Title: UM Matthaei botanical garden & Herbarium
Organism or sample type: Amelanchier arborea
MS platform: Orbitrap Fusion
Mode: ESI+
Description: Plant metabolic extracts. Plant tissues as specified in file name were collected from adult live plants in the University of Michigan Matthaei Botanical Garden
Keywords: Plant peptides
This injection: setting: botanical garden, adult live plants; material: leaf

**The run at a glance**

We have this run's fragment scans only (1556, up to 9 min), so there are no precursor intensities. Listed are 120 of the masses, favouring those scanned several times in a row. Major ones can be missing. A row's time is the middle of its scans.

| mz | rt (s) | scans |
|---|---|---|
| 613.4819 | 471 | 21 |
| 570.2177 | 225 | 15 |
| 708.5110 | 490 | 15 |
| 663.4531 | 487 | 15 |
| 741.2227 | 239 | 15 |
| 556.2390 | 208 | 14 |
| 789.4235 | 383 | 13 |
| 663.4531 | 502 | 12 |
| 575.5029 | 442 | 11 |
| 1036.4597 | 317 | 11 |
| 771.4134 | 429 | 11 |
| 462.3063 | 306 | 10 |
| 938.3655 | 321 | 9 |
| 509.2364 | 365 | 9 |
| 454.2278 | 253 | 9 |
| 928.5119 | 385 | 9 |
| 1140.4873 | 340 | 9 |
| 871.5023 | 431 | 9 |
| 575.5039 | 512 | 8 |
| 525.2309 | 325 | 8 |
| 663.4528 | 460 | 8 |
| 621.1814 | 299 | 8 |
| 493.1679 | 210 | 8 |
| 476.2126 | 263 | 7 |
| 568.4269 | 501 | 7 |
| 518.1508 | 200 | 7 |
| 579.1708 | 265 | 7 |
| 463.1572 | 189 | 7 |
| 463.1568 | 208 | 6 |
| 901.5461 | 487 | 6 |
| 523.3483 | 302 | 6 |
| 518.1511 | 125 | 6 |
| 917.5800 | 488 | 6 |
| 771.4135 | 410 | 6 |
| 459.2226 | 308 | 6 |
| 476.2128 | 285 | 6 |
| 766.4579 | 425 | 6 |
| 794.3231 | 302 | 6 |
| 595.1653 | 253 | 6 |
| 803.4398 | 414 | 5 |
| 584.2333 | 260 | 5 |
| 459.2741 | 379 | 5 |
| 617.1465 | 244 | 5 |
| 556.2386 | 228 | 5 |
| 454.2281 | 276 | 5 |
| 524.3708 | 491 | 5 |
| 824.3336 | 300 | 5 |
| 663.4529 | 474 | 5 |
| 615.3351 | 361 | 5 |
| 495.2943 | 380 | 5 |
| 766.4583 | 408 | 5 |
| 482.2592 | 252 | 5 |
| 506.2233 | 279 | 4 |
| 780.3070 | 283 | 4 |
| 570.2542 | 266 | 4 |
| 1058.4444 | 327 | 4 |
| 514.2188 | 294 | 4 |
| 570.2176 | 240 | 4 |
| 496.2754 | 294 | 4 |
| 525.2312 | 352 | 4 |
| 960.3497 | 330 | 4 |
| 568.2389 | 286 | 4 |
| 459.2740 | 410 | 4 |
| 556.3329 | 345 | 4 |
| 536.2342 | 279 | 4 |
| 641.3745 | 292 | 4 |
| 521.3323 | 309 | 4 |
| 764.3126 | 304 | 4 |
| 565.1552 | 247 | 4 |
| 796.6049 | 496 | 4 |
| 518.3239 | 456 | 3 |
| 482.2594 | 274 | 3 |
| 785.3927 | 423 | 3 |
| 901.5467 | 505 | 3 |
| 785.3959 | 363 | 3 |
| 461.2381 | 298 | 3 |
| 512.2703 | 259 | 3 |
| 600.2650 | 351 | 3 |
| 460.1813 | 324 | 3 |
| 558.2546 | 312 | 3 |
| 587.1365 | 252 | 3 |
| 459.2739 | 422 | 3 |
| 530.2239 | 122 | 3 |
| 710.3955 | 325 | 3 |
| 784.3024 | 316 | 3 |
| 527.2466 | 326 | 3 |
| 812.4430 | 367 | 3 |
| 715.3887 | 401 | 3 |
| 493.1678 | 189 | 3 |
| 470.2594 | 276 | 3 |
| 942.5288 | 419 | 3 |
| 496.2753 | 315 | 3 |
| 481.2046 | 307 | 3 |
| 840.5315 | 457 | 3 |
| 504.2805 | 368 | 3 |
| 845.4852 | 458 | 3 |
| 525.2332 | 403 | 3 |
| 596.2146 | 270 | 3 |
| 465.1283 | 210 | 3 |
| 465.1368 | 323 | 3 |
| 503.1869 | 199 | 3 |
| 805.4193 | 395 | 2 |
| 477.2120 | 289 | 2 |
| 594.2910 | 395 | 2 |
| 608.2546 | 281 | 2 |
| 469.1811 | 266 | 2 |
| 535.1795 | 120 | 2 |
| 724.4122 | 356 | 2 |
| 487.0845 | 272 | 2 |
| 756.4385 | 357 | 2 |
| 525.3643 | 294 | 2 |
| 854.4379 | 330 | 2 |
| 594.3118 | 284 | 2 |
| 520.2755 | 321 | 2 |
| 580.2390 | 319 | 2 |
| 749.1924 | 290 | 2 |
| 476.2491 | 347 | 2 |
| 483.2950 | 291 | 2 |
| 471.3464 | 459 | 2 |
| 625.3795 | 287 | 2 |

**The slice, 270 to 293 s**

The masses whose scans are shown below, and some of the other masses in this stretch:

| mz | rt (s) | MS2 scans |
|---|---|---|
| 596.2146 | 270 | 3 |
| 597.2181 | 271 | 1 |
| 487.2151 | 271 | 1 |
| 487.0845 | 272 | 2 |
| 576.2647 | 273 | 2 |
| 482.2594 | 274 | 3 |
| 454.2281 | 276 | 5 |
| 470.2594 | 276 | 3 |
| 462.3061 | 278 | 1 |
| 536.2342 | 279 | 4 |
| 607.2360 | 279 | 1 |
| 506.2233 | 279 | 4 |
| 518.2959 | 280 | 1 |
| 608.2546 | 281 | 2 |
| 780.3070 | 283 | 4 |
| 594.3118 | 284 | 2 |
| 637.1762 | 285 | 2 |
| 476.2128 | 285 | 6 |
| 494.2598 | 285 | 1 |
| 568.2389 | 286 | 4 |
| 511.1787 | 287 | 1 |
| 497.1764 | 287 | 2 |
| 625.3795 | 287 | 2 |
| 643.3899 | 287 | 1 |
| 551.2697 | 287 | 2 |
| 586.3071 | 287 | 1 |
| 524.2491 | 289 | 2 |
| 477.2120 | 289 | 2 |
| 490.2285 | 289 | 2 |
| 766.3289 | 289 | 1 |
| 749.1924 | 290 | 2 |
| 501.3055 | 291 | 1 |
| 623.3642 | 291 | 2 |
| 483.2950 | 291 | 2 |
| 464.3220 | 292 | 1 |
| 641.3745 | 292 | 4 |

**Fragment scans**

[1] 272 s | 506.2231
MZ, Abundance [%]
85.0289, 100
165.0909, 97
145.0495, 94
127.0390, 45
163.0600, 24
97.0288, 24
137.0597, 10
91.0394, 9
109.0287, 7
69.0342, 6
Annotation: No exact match. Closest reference: a known compound, C=CCc1ccc(OC2OC(COC3OC(CO)C(O)C(O)C3O)C(O)C(O)C2O)c(O)c1 ([M+NH4]+ 492.2076), shifted by +14.0157 (+CH2). Likely C22H32O12, observed as [M+NH4]+. Most simply one more CH2 (methylated form or homolog), position undetermined.
Peak formulas, by exact mass: m/z 69.0342 C4H5O+ | m/z 85.0289 C4H5O2+ | m/z 91.0394 C3H7O3+ | m/z 97.0288 C5H5O2+ | m/z 109.0287 C6H5O2+ | m/z 127.0390 C6H7O3+ | m/z 137.0597 C8H9O2+ | m/z 145.0495 C6H9O4+ | m/z 163.0600 C6H11O5+ | m/z 165.0909 C10H13O2+

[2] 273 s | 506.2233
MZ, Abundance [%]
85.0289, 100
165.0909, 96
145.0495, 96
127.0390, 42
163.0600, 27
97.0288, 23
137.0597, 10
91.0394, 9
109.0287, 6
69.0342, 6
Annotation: Level 3: related to the [M+NH4]+ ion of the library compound, C=CCc1ccc(OC2OC(COC3OC(CO)C(O)C(O)C3O)C(O)C(O)C2O)c(O)c1, with +CH2 (+14.0157 Da). Likely C22H32O12, observed as [M+NH4]+. Probably one more CH2 (methylated form or homolog); the site is not known.
Peak formulas, by exact mass: m/z 69.0342 C4H5O+ | m/z 85.0289 C4H5O2+ | m/z 91.0394 C3H7O3+ | m/z 97.0288 C5H5O2+ | m/z 109.0287 C6H5O2+ | m/z 127.0390 C6H7O3+ | m/z 137.0597 C8H9O2+ | m/z 145.0495 C6H9O4+ | m/z 163.0600 C6H11O5+ | m/z 165.0909 C10H13O2+

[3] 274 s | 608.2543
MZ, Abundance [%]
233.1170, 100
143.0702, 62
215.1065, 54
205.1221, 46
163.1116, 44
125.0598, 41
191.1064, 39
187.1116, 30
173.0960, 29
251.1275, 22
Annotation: C26H42NO15+; most likely C26H38O15 as [M+NH4]+. No structure assigned. Estimated probability 0.99.
Peak formulas, by exact mass: m/z 125.0598 C7H9O2+ | m/z 143.0702 C7H11O3+ | m/z 163.1116 C11H15O+ | m/z 173.0960 C12H13O+ | m/z 187.1116 C13H15O+ | m/z 191.1064 C12H15O2+ | m/z 205.1221 C13H17O2+ | m/z 215.1065 C14H15O2+ | m/z 233.1170 C14H17O3+ | m/z 251.1275 C14H19O4+

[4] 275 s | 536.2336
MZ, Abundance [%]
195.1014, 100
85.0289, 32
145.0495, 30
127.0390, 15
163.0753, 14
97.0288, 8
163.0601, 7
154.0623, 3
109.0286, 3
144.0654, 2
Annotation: Tentatively C=CCc1cc(OC)c(OC2OC(COC3OC(CO)C(O)C(O)C3O)C(O)C(O)C2O)c(OC)c1 or a related isomer (C23H34O13, [M+NH4]+). Estimated probability 0.52.
Peak formulas, by exact mass: m/z 85.0289 C4H5O2+ | m/z 97.0288 C5H5O2+ | m/z 127.0390 C6H7O3+ | m/z 145.0495 C6H9O4+ | m/z 163.0601 C6H11O5+ | m/z 163.0753 C10H11O2+ | m/z 195.1014 C11H15O3+
Structure candidates for C23H34O13 [M+NH4]+, most likely first: 23% C=CCc1cc(OC)c(OC2OC(COC3OC(CO)C(O)C(O)C3O)C(O)C(O)C2O)c(OC)c1 | 77% none of these

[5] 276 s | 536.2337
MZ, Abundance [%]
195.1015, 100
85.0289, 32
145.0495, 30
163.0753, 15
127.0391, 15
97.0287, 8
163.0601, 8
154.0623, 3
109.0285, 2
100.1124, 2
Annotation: Tentatively C=CCc1cc(OC)c(OC2OC(COC3OC(CO)C(O)C(O)C3O)C(O)C(O)C2O)c(OC)c1 or a related isomer (C23H34O13, [M+NH4]+). Estimated probability 0.52.
Peak formulas, by exact mass: m/z 85.0289 C4H5O2+ | m/z 97.0287 C5H5O2+ | m/z 127.0391 C6H7O3+ | m/z 145.0495 C6H9O4+ | m/z 163.0601 C6H11O5+ | m/z 163.0753 C10H11O2+ | m/z 195.1015 C11H15O3+
Structure candidates for C23H34O13 [M+NH4]+, most likely first: 23% C=CCc1cc(OC)c(OC2OC(COC3OC(CO)C(O)C(O)C3O)C(O)C(O)C2O)c(OC)c1 | 77% none of these

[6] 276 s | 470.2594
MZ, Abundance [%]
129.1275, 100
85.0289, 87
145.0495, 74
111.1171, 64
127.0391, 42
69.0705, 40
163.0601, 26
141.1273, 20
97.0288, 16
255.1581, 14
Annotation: C20H40NO11+; most likely C20H36O11 as [M+NH4]+. No structure assigned. Estimated probability 0.99.
Peak formulas, by exact mass: m/z 69.0705 C5H9+ | m/z 85.0289 C4H5O2+ | m/z 97.0288 C5H5O2+ | m/z 111.1171 C8H15+ | m/z 127.0391 C6H7O3+ | m/z 129.1275 C8H17O+ | m/z 141.1273 C9H17O+ | m/z 145.0495 C6H9O4+ | m/z 163.0601 C6H11O5+

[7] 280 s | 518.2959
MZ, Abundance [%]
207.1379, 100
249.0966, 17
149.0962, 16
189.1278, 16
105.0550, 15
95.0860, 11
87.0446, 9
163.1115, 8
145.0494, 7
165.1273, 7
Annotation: Best ion formula, uncertain: C25H44NO10+. Estimated probability 0.55.
Peak formulas, by exact mass: m/z 87.0446 C4H7O2+ | m/z 95.0860 C7H11+ | m/z 105.0550 C4H9O3+ | m/z 145.0494 C6H9O4+ | m/z 149.0962 C10H13O+ | m/z 163.1115 C11H15O+ | m/z 165.1273 C11H17O+ | m/z 189.1278 C13H17O+ | m/z 207.1379 C13H19O2+ | m/z 249.0966 C10H17O7+

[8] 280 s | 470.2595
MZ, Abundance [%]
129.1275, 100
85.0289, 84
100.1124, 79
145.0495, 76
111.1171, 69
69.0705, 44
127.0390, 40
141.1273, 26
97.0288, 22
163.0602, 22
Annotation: Ion formula C20H40NO11+; adduct and structure open. Estimated probability 1.00.
Peak formulas, by exact mass: m/z 69.0705 C5H9+ | m/z 85.0289 C4H5O2+ | m/z 97.0288 C5H5O2+ | m/z 111.1171 C8H15+ | m/z 127.0390 C6H7O3+ | m/z 129.1275 C8H17O+ | m/z 141.1273 C9H17O+ | m/z 145.0495 C6H9O4+ | m/z 163.0602 C6H11O5+

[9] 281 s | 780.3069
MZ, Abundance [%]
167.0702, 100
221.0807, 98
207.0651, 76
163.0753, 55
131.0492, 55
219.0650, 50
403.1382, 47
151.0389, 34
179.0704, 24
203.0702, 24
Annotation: C37H50NO17+; most likely C37H46O17 as [M+NH4]+. No structure assigned. Estimated probability 0.99. Likely class: Lignan glycosides.
Peak formulas, by exact mass: m/z 131.0492 C9H7O+ | m/z 151.0389 C8H7O3+ | m/z 163.0753 C10H11O2+ | m/z 167.0702 C9H11O3+ | m/z 179.0704 C10H11O3+ | m/z 203.0702 C12H11O3+ | m/z 207.0651 C11H11O4+ | m/z 219.0650 C12H11O4+ | m/z 221.0807 C12H13O4+ | m/z 403.1382 C21H23O8+

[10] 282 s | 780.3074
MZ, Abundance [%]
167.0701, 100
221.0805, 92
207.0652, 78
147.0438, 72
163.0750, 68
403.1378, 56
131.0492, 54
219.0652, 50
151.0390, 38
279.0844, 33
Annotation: C37H50NO17+; most likely C37H46O17 as [M+NH4]+. No structure assigned. Estimated probability 0.97. Likely class: Lignan glycosides.
Peak formulas, by exact mass: m/z 131.0492 C9H7O+ | m/z 147.0438 C9H7O2+ | m/z 151.0390 C8H7O3+ | m/z 163.0750 C10H11O2+ | m/z 167.0701 C9H11O3+ | m/z 207.0652 C11H11O4+ | m/z 219.0652 C12H11O4+ | m/z 221.0805 C12H13O4+ | m/z 403.1378 C21H23O8+

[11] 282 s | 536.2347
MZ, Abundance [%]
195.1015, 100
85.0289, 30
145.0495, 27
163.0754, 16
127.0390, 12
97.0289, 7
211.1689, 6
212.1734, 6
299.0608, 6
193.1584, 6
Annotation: Tentatively C=CCc1cc(OC)c(OC2OC(COC3OC(CO)C(O)C(O)C3O)C(O)C(O)C2O)c(OC)c1 or a related isomer (C23H34O13, [M+NH4]+). Estimated probability 0.52.
Peak formulas, by exact mass: m/z 85.0289 C4H5O2+ | m/z 97.0289 C5H5O2+ | m/z 127.0390 C6H7O3+ | m/z 145.0495 C6H9O4+ | m/z 163.0754 C10H11O2+ | m/z 193.1584 C13H21O+ | m/z 195.1015 C11H15O3+ | m/z 211.1689 C13H23O2+ | m/z 299.0608 C9H15O11+
Structure candidates for C23H34O13 [M+NH4]+, most likely first: 23% C=CCc1cc(OC)c(OC2OC(COC3OC(CO)C(O)C(O)C3O)C(O)C(O)C2O)c(OC)c1 | 77% none of these

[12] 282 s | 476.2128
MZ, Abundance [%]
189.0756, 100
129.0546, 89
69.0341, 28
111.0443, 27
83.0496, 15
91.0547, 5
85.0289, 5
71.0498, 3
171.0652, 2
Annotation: Tentatively CC(=O)OC1C(OCc2ccccc2)OC(CO)C(O)C1OC1OC(C)C(O)C(O)C1O or a related isomer (C21H30O11, [M+NH4]+). Estimated probability 0.52. Likely class: Organooxygen compounds.
Peak formulas, by exact mass: m/z 69.0341 C4H5O+ | m/z 83.0496 C5H7O+ | m/z 85.0289 C4H5O2+ | m/z 91.0547 C7H7+ | m/z 111.0443 C6H7O2+ | m/z 129.0546 C6H9O3+ | m/z 189.0756 C8H13O5+

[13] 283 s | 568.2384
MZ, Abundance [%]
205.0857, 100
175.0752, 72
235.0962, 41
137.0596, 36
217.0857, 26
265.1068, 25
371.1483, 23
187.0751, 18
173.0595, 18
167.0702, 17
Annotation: Tentatively Isoeucommin A, COc1cc(C2OCC3C(c4cc(OC)c(O)c(OC)c4)OCC23)ccc1OC1OC(CO)C(O)C(O)C1O or a related isomer (C27H34O12, [M+NH4]+). Estimated probability 0.52. Likely class: Lignan glycosides.
Peak formulas, by exact mass: m/z 137.0596 C8H9O2+ | m/z 167.0702 C9H11O3+ | m/z 173.0595 C11H9O2+ | m/z 175.0752 C11H11O2+ | m/z 187.0751 C12H11O2+ | m/z 205.0857 C12H13O3+ | m/z 217.0857 C13H13O3+ | m/z 235.0962 C13H15O4+ | m/z 265.1068 C14H17O5+ | m/z 371.1483 C21H23O6+
Structure candidates for C27H34O12 [M+NH4]+, most likely first: 26% Isoeucommin A, COc1cc(C2OCC3C(c4cc(OC)c(O)c(OC)c4)OCC23)ccc1OC1OC(CO)C(O)C(O)C1O | 11% Eucommin A, COc1cc(C2OCC3C(c4cc(OC)c(OC5OC(CO)C(O)C(O)C5O)c(OC)c4)OCC23)ccc1O | 63% none of these

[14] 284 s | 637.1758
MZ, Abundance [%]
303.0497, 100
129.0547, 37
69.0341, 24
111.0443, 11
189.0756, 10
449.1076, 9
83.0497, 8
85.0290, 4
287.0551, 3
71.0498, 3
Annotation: Tentatively Quercetin 3-(4''-acetylrhamnoside) 7-rhamnoside, CC(=O)OC1C(C)OC(Oc2c(-c3ccc(O)c(O)c3)oc3cc(OC4OC(C)C(O)C(O)C4O)cc(O)c3c2=O)C(O)C1O or a related isomer (C29H32O16, [M+H]+). Estimated probability 0.54. Likely class: Flavonoids.
Peak formulas, by exact mass: m/z 69.0341 C4H5O+ | m/z 83.0497 C5H7O+ | m/z 111.0443 C6H7O2+ | m/z 129.0547 C6H9O3+ | m/z 189.0756 C8H13O5+ | m/z 303.0497 C15H11O7+ | m/z 449.1076 C21H21O11+

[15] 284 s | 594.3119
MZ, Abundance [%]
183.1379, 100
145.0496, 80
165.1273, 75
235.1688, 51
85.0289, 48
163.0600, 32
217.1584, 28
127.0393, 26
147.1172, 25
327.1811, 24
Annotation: C27H48NO13+; most likely C27H44O13 as [M+NH4]+. No structure assigned. Estimated probability 0.97.
Peak formulas, by exact mass: m/z 85.0289 C4H5O2+ | m/z 127.0393 C6H7O3+ | m/z 145.0496 C6H9O4+ | m/z 147.1172 C11H15+ | m/z 163.0600 C6H11O5+ | m/z 165.1273 C11H17O+ | m/z 183.1379 C11H19O2+ | m/z 217.1584 C15H21O+ | m/z 235.1688 C15H23O2+ | m/z 327.1811 C17H27O6+

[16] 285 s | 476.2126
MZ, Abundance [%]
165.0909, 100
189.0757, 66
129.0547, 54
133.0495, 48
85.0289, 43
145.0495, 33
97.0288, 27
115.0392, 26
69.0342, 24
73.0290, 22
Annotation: C21H34NO11+; most likely C21H30O11 as [M+NH4]+. No structure assigned. Estimated probability 0.96. Likely class: Organooxygen compounds.
Peak formulas, by exact mass: m/z 69.0342 C4H5O+ | m/z 73.0290 C3H5O2+ | m/z 85.0289 C4H5O2+ | m/z 97.0288 C5H5O2+ | m/z 115.0392 C5H7O3+ | m/z 129.0547 C6H9O3+ | m/z 133.0495 C5H9O4+ | m/z 145.0495 C6H9O4+ | m/z 165.0909 C10H13O2+ | m/z 189.0757 C8H13O5+
Structure candidates for C21H30O11 [M+NH4]+, most likely first: 44% Gein, C=CCc1ccc(OC2OC(COC3OCC(O)C(O)C3O)C(O)C(O)C2O)c(OC)c1 | 56% none of these

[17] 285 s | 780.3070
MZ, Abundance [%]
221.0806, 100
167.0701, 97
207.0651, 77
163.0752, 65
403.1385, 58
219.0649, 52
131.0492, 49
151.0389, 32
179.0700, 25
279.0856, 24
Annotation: C37H50NO17+; most likely C37H46O17 as [M+NH4]+. No structure assigned. Estimated probability 0.99. Likely class: Lignan glycosides.
Peak formulas, by exact mass: m/z 131.0492 C9H7O+ | m/z 151.0389 C8H7O3+ | m/z 163.0752 C10H11O2+ | m/z 167.0701 C9H11O3+ | m/z 179.0700 C10H11O3+ | m/z 207.0651 C11H11O4+ | m/z 219.0649 C12H11O4+ | m/z 221.0806 C12H13O4+ | m/z 279.0856 C14H15O6+ | m/z 403.1385 C21H23O8+

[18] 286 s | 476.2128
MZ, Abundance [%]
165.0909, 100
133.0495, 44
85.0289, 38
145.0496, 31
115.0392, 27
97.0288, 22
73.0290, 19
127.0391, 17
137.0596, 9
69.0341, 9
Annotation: C21H34NO11+; most likely C21H30O11 as [M+NH4]+. No structure assigned. Estimated probability 0.99. Likely class: Organooxygen compounds.
Peak formulas, by exact mass: m/z 69.0341 C4H5O+ | m/z 73.0290 C3H5O2+ | m/z 85.0289 C4H5O2+ | m/z 97.0288 C5H5O2+ | m/z 115.0392 C5H7O3+ | m/z 127.0391 C6H7O3+ | m/z 133.0495 C5H9O4+ | m/z 137.0596 C8H9O2+ | m/z 145.0496 C6H9O4+ | m/z 165.0909 C10H13O2+
Structure candidates for C21H30O11 [M+NH4]+, most likely first: 44% Gein, C=CCc1ccc(OC2OC(COC3OCC(O)C(O)C3O)C(O)C(O)C2O)c(OC)c1 | 56% none of these

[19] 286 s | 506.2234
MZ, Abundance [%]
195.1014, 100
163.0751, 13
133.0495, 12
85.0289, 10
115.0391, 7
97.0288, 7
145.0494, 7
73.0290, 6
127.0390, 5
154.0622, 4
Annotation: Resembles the [M+NH4]+ spectrum of Gaultherin (COC(=O)c1ccccc1OC1OC(COC2OCC(O)C(O)C2O)C(O)C(O)C1O, m/z 464.1763); the precursor differs by +C3H6. So [M+NH4]+ of C22H32O12. Treat the relationship as a lead only.
Peak formulas, by exact mass: m/z 73.0290 C3H5O2+ | m/z 85.0289 C4H5O2+ | m/z 97.0288 C5H5O2+ | m/z 115.0391 C5H7O3+ | m/z 127.0390 C6H7O3+ | m/z 133.0495 C5H9O4+ | m/z 145.0494 C6H9O4+ | m/z 163.0751 C10H11O2+ | m/z 195.1014 C11H15O3+

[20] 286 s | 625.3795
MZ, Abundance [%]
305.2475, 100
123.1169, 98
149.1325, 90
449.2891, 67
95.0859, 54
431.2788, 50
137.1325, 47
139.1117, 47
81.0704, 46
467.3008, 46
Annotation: Best ion formula, uncertain: C30H57O13+. Estimated probability 0.70.
Peak formulas, by exact mass: m/z 81.0704 C6H9+ | m/z 95.0859 C7H11+ | m/z 123.1169 C9H15+ | m/z 137.1325 C10H17+ | m/z 139.1117 C9H15O+ | m/z 149.1325 C11H17+ | m/z 305.2475 C20H33O2+

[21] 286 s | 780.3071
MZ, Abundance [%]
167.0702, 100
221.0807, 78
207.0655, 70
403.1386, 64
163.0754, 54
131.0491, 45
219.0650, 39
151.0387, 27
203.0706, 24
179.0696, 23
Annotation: C37H50NO17+; most likely C37H46O17 as [M+NH4]+. No structure assigned. Estimated probability 0.99. Likely class: Lignan glycosides.
Peak formulas, by exact mass: m/z 131.0491 C9H7O+ | m/z 151.0387 C8H7O3+ | m/z 163.0754 C10H11O2+ | m/z 167.0702 C9H11O3+ | m/z 179.0696 C10H11O3+ | m/z 203.0706 C12H11O3+ | m/z 207.0655 C11H11O4+ | m/z 219.0650 C12H11O4+ | m/z 221.0807 C12H13O4+ | m/z 403.1386 C21H23O8+

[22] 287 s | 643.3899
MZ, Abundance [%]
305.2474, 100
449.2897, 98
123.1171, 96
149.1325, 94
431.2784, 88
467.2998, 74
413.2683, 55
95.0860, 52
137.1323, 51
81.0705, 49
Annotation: By mass alone: 149.1325 C11H17+, 137.1323 C10H17+, 123.1171 C9H15+, 95.0860 C7H11+, 81.0705 C6H9+.

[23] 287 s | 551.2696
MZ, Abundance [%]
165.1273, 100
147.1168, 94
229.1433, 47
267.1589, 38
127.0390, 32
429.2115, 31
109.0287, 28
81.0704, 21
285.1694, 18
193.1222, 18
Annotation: Ion formula C25H43O13+; adduct and structure open. Estimated probability 0.93.
Peak formulas, by exact mass: m/z 81.0704 C6H9+ | m/z 109.0287 C6H5O2+ | m/z 127.0390 C6H7O3+ | m/z 147.1168 C11H15+ | m/z 165.1273 C11H17O+ | m/z 193.1222 C12H17O2+ | m/z 229.1433 C12H21O4+ | m/z 267.1589 C15H23O4+ | m/z 285.1694 C15H25O5+ | m/z 429.2115 C21H33O9+

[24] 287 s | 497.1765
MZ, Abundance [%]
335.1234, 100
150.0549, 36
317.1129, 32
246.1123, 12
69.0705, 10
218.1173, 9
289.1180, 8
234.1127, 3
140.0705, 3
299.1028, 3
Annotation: C22H29N2O11+; most likely C22H28N2O11 as [M+H]+. No structure assigned. Estimated probability 0.72.
Peak formulas, by exact mass: m/z 69.0705 C5H9+ | m/z 150.0549 C8H8NO2+ | m/z 218.1173 C13H16NO2+ | m/z 246.1123 C14H16NO3+ | m/z 289.1180 C15H17N2O4+ | m/z 317.1129 C16H17N2O5+ | m/z 335.1234 C16H19N2O6+

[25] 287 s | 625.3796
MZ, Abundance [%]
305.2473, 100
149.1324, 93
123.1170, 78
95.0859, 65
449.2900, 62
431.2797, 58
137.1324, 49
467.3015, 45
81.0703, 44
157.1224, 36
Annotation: Best ion formula, uncertain: C30H57O13+. Estimated probability 0.70.
Peak formulas, by exact mass: m/z 81.0703 C6H9+ | m/z 95.0859 C7H11+ | m/z 123.1170 C9H15+ | m/z 137.1324 C10H17+ | m/z 149.1324 C11H17+ | m/z 157.1224 C9H17O2+ | m/z 305.2473 C20H33O2+

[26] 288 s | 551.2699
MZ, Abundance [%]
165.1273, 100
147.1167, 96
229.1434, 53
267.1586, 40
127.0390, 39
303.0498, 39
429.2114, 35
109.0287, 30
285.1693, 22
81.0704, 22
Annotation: Ion formula C25H43O13+; adduct and structure open. Estimated probability 0.93.
Peak formulas, by exact mass: m/z 81.0704 C6H9+ | m/z 109.0287 C6H5O2+ | m/z 127.0390 C6H7O3+ | m/z 147.1167 C11H15+ | m/z 165.1273 C11H17O+ | m/z 229.1434 C12H21O4+ | m/z 267.1586 C15H23O4+ | m/z 285.1693 C15H25O5+ | m/z 303.0498 C15H11O7+ | m/z 429.2114 C21H33O9+

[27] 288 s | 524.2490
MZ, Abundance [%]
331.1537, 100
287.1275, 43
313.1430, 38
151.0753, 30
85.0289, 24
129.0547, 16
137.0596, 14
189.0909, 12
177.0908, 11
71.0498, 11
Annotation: C26H34O10, [M+NH4]+: Icariside E4 or an isomer (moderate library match). COc1cc(C2Oc3c(OC)cc(CCCO)cc3C2CO)ccc1OC1OC(C)C(O)C(O)C1O. Class: Phenylpropanoids and polyketides / 2-arylbenzofuran flavonoids.
Peak formulas, by exact mass: m/z 71.0498 C4H7O+ | m/z 85.0289 C4H5O2+ | m/z 129.0547 C6H9O3+ | m/z 137.0596 C8H9O2+ | m/z 151.0753 C9H11O2+ | m/z 177.0908 C11H13O2+ | m/z 287.1275 C17H19O4+ | m/z 313.1430 C19H21O4+ | m/z 331.1537 C19H23O5+

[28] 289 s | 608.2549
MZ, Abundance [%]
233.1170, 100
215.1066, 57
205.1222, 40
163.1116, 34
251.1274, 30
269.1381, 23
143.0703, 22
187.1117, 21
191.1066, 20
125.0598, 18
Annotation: C26H42NO15+; most likely C26H38O15 as [M+NH4]+. No structure assigned. Estimated probability 0.99.
Peak formulas, by exact mass: m/z 125.0598 C7H9O2+ | m/z 143.0703 C7H11O3+ | m/z 163.1116 C11H15O+ | m/z 187.1117 C13H15O+ | m/z 191.1066 C12H15O2+ | m/z 205.1222 C13H17O2+ | m/z 215.1066 C14H15O2+ | m/z 233.1170 C14H17O3+ | m/z 251.1274 C14H19O4+ | m/z 269.1381 C14H21O5+

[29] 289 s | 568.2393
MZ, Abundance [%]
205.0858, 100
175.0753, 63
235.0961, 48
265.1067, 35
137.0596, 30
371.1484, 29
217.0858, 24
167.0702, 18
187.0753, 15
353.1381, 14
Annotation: Tentatively Isoeucommin A, COc1cc(C2OCC3C(c4cc(OC)c(O)c(OC)c4)OCC23)ccc1OC1OC(CO)C(O)C(O)C1O or a related isomer (C27H34O12, [M+NH4]+). Estimated probability 0.52. Likely class: Lignan glycosides.
Peak formulas, by exact mass: m/z 137.0596 C8H9O2+ | m/z 167.0702 C9H11O3+ | m/z 175.0753 C11H11O2+ | m/z 187.0753 C12H11O2+ | m/z 205.0858 C12H13O3+ | m/z 217.0858 C13H13O3+ | m/z 235.0961 C13H15O4+ | m/z 265.1067 C14H17O5+ | m/z 371.1484 C21H23O6+
Structure candidates for C27H34O12 [M+NH4]+, most likely first: 26% Isoeucommin A, COc1cc(C2OCC3C(c4cc(OC)c(O)c(OC)c4)OCC23)ccc1OC1OC(CO)C(O)C(O)C1O | 11% Eucommin A, COc1cc(C2OCC3C(c4cc(OC)c(OC5OC(CO)C(O)C(O)C5O)c(OC)c4)OCC23)ccc1O | 63% none of these

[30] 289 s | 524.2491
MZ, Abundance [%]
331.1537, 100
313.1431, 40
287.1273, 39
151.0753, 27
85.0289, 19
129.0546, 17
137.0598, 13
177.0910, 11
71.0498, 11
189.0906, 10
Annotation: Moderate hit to Icariside E4, COc1cc(C2Oc3c(OC)cc(CCCO)cc3C2CO)ccc1OC1OC(C)C(O)C(O)C1O; C26H34O10 as [M+NH4]+. The formula is firmer than the structure. Belongs to Phenylpropanoids and polyketides / 2-arylbenzofuran flavonoids.
Peak formulas, by exact mass: m/z 71.0498 C4H7O+ | m/z 85.0289 C4H5O2+ | m/z 129.0546 C6H9O3+ | m/z 137.0598 C8H9O2+ | m/z 151.0753 C9H11O2+ | m/z 177.0910 C11H13O2+ | m/z 287.1273 C17H19O4+ | m/z 313.1431 C19H21O4+ | m/z 331.1537 C19H23O5+

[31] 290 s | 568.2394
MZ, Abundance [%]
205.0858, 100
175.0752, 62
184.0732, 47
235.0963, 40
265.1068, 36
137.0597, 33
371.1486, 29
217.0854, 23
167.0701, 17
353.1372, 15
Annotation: Level 3: related to the [M+NH4]+ ion of Phillyrin, COc1ccc(C2OCC3C(c4ccc(OC5OC(CO)C(O)C(O)C5O)c(OC)c4)OCC23)cc1OC, with +O (+15.9949 Da). Likely C27H34O12, observed as [M+NH4]+. Treat the relationship as a lead only.
Peak formulas, by exact mass: m/z 137.0597 C8H9O2+ | m/z 167.0701 C9H11O3+ | m/z 175.0752 C11H11O2+ | m/z 205.0858 C12H13O3+ | m/z 217.0854 C13H13O3+ | m/z 235.0963 C13H15O4+ | m/z 265.1068 C14H17O5+ | m/z 371.1486 C21H23O6+

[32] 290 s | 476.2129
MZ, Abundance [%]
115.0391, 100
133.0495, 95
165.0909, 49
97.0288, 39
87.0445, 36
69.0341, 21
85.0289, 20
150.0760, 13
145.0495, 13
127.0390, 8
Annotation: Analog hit: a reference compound | CC(C)=CCc1cc(OC2OC(COC3OCC(O)(CO)C3O)C(O)C(O)C2O)ccc1O | [M+NH4]+ | delta -14.0157 | -CH2. That gives C21H30O11 ([M+NH4]+). Likely change: one CH2 fewer (demethylated form or lower homolog). The formula is firmer than the structure.
Peak formulas, by exact mass: m/z 69.0341 C4H5O+ | m/z 85.0289 C4H5O2+ | m/z 87.0445 C4H7O2+ | m/z 97.0288 C5H5O2+ | m/z 115.0391 C5H7O3+ | m/z 127.0390 C6H7O3+ | m/z 133.0495 C5H9O4+ | m/z 145.0495 C6H9O4+ | m/z 150.0760 C5H12NO4+ | m/z 165.0909 C10H13O2+

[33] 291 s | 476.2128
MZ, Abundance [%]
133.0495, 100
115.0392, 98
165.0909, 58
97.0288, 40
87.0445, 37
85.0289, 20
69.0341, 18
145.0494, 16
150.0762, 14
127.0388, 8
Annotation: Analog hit: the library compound | CC(C)=CCc1cc(OC2OC(COC3OCC(O)(CO)C3O)C(O)C(O)C2O)ccc1O | [M+NH4]+ | delta -14.0157 | -CH2. Ion C21H34NO11+, neutral C21H30O11. Probably one CH2 fewer (demethylated form or lower homolog); the site is not known. The formula is firmer than the structure.
Peak formulas, by exact mass: m/z 69.0341 C4H5O+ | m/z 85.0289 C4H5O2+ | m/z 87.0445 C4H7O2+ | m/z 97.0288 C5H5O2+ | m/z 115.0392 C5H7O3+ | m/z 127.0388 C6H7O3+ | m/z 133.0495 C5H9O4+ | m/z 145.0494 C6H9O4+ | m/z 150.0762 C5H12NO4+ | m/z 165.0909 C10H13O2+

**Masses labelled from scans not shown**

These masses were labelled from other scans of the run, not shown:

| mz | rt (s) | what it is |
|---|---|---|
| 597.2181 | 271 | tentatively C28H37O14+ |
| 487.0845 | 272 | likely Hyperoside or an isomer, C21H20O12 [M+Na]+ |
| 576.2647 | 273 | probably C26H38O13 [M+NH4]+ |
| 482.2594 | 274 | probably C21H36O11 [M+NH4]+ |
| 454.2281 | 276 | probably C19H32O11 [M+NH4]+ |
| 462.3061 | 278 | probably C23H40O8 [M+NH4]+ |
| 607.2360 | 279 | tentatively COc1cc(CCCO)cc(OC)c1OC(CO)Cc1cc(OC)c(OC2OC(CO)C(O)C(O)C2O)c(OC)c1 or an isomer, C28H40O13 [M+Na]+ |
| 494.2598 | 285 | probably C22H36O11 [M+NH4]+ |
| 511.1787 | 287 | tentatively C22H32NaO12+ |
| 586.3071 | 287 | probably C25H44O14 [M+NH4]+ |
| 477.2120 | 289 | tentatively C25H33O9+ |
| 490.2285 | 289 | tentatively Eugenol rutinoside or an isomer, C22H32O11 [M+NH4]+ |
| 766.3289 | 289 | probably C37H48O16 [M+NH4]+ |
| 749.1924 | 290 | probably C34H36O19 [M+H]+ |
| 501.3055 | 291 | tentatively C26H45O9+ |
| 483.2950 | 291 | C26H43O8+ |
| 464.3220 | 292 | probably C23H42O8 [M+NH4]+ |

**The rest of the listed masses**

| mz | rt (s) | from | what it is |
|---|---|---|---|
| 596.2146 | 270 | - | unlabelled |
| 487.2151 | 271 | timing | probably [M+Na]+ of the molecule that gives 482.2594 (C21H36O11) |
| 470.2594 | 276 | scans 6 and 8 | probably C20H36O11 [M+NH4]+ |
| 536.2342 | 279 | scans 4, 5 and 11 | tentatively C=CCc1cc(OC)c(OC2OC(COC3OC(CO)C(O)C(O)C3O)C(O)C(O)C2O)c(OC)c1 or an isomer, C23H34O13 [M+NH4]+ |
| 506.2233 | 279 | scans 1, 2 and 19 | probably C22H32O12 [M+NH4]+ |
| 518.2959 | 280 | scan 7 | tentatively C25H44NO10+ |
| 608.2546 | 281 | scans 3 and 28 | probably C26H38O15 [M+NH4]+ |
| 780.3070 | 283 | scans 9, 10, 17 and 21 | probably C37H46O17 [M+NH4]+ |
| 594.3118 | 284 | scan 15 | probably C27H44O13 [M+NH4]+ |
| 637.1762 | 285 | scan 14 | tentatively Quercetin 3-(4''-acetylrhamnoside) 7-rhamnoside or an isomer, C29H32O16 [M+H]+ |
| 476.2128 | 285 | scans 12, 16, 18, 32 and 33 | tentatively CC(=O)OC1C(OCc2ccccc2)OC(CO)C(O)C1OC1OC(C)C(O)C(O)C1O or an isomer, C21H30O11 [M+NH4]+ |
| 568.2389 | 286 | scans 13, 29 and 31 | tentatively Isoeucommin A or an isomer, C27H34O12 [M+NH4]+ |
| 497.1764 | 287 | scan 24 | probably C22H28N2O11 [M+H]+ |
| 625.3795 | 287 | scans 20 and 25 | tentatively C30H57O13+ |
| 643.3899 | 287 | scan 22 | unlabelled |
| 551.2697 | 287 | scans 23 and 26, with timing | probably [M+H-H2O]+ of the molecule that gives 586.3071 (C25H44O14) |
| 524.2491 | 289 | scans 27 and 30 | tentatively Icariside E4 or an isomer, C26H34O10 [M+NH4]+ |
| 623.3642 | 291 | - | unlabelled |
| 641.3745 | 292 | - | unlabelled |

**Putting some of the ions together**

- At 274 s, 2 masses probably come from one molecule, C21H36O11: 482.2594 [M+NH4]+ and 487.2151 [M+Na]+.
- At 287 s, 2 masses probably come from one molecule, C25H44O14: 586.3071 [M+NH4]+ and 551.2697 [M+H-H2O]+.